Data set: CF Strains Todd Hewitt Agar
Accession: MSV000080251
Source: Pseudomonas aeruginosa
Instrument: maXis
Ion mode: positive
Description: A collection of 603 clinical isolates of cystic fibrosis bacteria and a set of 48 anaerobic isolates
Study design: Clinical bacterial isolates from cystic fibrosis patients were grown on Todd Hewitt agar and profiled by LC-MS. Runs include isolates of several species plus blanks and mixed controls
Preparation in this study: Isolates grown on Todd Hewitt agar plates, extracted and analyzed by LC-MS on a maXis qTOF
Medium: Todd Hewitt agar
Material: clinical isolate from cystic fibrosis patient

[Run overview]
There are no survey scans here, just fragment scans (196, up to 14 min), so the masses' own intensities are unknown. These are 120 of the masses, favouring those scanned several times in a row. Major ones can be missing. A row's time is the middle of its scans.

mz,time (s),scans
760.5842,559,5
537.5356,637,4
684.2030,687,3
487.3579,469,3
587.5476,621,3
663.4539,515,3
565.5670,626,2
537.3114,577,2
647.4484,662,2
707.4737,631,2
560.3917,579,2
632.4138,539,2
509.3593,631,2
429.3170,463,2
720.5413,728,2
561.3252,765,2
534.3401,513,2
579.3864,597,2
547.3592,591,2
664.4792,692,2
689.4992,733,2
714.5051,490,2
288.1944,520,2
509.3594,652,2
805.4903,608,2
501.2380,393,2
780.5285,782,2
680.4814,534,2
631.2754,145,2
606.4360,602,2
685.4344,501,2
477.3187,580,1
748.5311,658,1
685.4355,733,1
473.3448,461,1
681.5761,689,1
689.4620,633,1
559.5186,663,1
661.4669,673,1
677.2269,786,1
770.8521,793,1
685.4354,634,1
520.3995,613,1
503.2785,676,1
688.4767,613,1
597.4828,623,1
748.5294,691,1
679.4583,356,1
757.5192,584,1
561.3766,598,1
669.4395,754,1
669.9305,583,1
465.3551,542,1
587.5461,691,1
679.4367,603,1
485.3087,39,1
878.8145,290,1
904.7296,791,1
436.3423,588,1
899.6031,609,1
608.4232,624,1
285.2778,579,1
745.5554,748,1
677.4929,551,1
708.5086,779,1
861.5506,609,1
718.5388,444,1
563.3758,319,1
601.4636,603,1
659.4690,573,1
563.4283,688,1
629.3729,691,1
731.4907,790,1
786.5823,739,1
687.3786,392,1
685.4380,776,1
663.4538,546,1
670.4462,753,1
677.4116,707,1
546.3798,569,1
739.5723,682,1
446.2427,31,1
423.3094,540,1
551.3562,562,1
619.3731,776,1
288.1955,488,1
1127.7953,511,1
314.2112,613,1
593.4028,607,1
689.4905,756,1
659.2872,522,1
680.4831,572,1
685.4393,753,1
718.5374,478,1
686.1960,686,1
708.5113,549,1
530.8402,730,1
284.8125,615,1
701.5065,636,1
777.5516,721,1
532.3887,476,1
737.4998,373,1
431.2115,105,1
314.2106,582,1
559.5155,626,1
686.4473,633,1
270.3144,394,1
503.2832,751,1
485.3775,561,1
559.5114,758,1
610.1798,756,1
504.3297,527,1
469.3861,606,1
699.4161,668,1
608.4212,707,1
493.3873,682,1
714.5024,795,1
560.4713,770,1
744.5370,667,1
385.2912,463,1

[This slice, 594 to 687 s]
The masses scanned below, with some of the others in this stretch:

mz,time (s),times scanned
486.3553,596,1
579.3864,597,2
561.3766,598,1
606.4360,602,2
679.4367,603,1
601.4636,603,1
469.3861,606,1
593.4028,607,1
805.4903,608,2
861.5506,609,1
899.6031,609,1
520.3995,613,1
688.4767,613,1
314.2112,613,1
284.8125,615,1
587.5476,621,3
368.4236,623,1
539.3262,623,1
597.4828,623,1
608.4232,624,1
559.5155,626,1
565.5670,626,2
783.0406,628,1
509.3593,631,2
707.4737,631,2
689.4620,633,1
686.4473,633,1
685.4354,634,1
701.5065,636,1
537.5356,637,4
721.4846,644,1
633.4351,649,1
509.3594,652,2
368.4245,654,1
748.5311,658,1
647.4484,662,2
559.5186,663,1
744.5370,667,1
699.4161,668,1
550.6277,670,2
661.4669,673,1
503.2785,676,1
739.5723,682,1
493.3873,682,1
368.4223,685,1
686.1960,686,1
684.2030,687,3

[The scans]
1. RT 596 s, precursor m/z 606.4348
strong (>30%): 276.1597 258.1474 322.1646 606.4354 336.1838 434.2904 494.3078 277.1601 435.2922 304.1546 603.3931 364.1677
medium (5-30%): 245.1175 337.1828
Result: Not annotated.

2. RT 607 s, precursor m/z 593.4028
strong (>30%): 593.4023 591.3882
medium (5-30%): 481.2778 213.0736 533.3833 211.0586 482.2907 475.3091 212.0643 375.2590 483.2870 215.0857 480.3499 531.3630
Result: Tentative composition C32H58NaO8+. A better scan would help confirm this.

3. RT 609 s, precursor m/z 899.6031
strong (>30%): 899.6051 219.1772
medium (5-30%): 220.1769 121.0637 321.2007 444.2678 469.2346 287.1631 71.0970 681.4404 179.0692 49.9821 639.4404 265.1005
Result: Tentative composition C56H83O9+. This ion alone may not settle the call.

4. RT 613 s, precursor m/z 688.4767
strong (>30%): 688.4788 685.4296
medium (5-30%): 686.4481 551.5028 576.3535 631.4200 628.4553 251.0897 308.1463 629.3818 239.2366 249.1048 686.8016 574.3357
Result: Losses from the precursor: C2H4O2 to 628.4553.

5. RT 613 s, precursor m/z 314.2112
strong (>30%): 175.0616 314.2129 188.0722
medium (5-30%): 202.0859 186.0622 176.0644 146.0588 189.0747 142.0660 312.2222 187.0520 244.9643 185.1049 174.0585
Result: Likely formula C20H27NO2 ([M+H]+, ion C20H28NO2+). Likely class: Quinolines and derivatives.
Chance of each structure for C20H27NO2 [M+H]+:
  1-hydroxy-2-[(Z)-undec-4-enyl]quinolin-4-one, CCCCCCC=CCCCc1cc(=O)c2ccccc2n1O: 18%
  1-methoxy-3-methyl-2-[(E)-non-2-enyl]quinolin-4-one, CCCCCCC=CCc1c(C)c(=O)c2ccccc2n1OC: 6%
  something else: 76%
Annotated peaks:
  142.0660 = C10H8N+ (loss of C10H20O2)
  146.0588 = C9H8NO+ (loss of C11H20O)
  202.0859 = C12H12NO2+ (loss of C8H16)
  314.2129 = C20H28NO2+ precursor

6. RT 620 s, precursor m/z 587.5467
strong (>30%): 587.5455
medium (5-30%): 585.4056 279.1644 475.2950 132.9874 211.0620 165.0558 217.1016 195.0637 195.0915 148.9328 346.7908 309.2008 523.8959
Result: Tentative composition C36H72N2NaO2+. This ion alone may not settle the call.

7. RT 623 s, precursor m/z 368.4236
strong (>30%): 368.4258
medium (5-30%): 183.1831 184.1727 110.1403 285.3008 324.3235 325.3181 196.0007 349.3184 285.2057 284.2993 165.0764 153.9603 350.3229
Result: Tentative composition C25H54N+. A better scan would help confirm this.

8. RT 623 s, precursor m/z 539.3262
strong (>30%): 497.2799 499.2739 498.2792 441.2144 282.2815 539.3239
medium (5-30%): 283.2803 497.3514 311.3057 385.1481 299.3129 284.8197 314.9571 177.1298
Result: The ion is C31H49NaO4P+. This ion alone may not settle the call. Much of the strong signal is not assigned to this ion.

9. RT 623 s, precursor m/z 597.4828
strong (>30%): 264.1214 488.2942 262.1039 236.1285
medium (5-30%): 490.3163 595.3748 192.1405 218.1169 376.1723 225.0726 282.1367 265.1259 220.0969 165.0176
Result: Tentative composition C34H65N2O6+. This ion alone may not settle the call.

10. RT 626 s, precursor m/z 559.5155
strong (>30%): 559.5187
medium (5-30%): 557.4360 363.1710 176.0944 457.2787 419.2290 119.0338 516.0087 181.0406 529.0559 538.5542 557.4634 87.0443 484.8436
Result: Tentative composition C34H68N2NaO2+. This ion alone may not settle the call. Much of the strong signal is not assigned to this ion.

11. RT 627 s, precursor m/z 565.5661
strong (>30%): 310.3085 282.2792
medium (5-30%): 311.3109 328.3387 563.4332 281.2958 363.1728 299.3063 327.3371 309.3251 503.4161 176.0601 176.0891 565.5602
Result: Tentative composition C36H73N2O2+.

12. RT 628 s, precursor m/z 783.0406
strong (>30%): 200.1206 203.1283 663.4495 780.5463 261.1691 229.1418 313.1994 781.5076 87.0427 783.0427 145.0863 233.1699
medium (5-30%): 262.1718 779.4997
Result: Fragments with one fitting formula: 87.0427 C4H7O2+.

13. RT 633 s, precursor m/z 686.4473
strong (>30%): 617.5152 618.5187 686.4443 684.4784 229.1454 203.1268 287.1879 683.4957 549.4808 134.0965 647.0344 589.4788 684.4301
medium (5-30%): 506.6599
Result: Fragments with one fitting formula: 134.0965 C9H12N+.

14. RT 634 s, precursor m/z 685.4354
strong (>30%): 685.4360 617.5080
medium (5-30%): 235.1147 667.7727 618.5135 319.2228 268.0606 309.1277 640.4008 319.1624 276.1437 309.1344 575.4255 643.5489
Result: Tentative composition C42H63NaO4P+. This ion alone may not settle the call.

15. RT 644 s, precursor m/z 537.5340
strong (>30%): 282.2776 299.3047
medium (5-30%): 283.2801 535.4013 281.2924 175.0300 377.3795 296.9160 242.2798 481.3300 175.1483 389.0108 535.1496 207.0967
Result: Tentative composition C34H69N2O2+.
Chance of each structure for C34H68N2O2 [M+H]+:
  N-[2-(hexadecanoylamino)ethyl]hexadecanamide, CCCCCCCCCCCCCCCC(=O)NCCNC(=O)CCCCCCCCCCCCCCC: 38%
  2-hexyl-N-[2-(2-hexyldecanoylamino)ethyl]decanamide, CCCCCCCCC(CCCCCC)C(=O)NCCNC(=O)C(CCCCCC)CCCCCCCC: 4%
  something else: 58%
Annotated peaks:
  175.1483 = C13H19+
  281.2924 = C18H37N2+
  282.2776 = C18H36NO+
  299.3047 = C18H39N2O+
  377.3795 = C26H49O+ (loss of C8H20N2O)

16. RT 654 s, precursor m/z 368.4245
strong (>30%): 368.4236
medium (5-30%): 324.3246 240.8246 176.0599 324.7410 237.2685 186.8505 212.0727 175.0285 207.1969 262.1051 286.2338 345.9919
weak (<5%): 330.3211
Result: Tentative composition C25H54N+. A better scan would help confirm this.

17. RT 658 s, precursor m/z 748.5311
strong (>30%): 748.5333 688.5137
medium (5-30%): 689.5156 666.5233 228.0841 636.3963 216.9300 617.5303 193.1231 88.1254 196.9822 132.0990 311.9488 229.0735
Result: Tentative composition C41H75NNaO9+. This ion alone may not settle the call.
Annotated peaks:
  193.1231 = C12H17O2+
  617.5303 = C36H73O7+ (loss of C5H2NNaO2)
  748.5333 = C41H75NNaO9+ precursor

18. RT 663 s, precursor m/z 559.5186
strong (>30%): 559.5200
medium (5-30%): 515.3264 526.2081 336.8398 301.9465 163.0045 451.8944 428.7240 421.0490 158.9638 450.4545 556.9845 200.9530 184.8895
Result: Tentative composition C34H68N2NaO2+. This ion alone may not settle the call.

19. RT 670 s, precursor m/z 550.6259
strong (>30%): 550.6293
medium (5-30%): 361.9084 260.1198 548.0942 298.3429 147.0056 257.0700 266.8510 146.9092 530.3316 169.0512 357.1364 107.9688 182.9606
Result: Tentative composition C38H80N+. A better scan would help confirm this. Much of the strong signal is not assigned to this ion.

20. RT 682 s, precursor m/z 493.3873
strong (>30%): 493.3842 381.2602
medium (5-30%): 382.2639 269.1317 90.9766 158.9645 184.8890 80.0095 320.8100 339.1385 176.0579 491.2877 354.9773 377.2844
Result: Tentative composition C28H54NaO5+. A better scan would help confirm this.

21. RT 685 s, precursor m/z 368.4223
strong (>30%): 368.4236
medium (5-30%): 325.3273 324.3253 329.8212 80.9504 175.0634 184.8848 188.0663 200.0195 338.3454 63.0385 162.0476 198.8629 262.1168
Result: Tentative composition C25H54N+. A better scan would help confirm this. Much of the strong signal is not assigned to this ion.

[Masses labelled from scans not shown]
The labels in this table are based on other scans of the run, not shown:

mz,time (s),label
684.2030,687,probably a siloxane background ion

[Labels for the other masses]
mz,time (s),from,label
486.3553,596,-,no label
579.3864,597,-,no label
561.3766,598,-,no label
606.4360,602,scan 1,no label
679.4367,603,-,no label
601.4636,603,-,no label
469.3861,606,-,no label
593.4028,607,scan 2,tentatively C32H58NaO8+
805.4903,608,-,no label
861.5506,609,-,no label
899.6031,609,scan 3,tentatively C56H83O9+
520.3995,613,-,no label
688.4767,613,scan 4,no label
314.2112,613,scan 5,probably C20H27NO2 [M+H]+
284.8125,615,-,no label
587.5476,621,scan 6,tentatively C36H72N2NaO2+
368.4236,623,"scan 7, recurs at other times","tentatively C25H54N+ (perhaps background, or a peak's tail)"
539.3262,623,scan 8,probably C31H49NaO4P+ (the spectrum may be mixed)
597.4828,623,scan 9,tentatively C34H65N2O6+
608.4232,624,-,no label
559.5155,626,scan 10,tentatively C34H68N2NaO2+ (the spectrum may be mixed)
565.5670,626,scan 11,tentatively C36H73N2O2+
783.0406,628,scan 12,no label
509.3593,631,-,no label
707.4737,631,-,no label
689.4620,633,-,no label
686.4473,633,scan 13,no label
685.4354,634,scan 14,tentatively C42H63NaO4P+
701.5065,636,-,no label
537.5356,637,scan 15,tentatively C34H69N2O2+
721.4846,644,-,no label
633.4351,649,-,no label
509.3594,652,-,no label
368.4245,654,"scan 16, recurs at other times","tentatively C25H54N+ (perhaps background, or a peak's tail)"
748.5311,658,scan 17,tentatively C41H75NNaO9+
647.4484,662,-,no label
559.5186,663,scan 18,tentatively C34H68N2NaO2+
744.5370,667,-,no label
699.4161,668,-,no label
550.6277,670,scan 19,tentatively C38H80N+ (the spectrum may be mixed)
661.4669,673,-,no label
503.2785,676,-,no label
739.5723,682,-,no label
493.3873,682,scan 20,tentatively C28H54NaO5+
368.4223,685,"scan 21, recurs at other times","tentatively C25H54N+ (the spectrum may be mixed) (perhaps background, or a peak's tail)"
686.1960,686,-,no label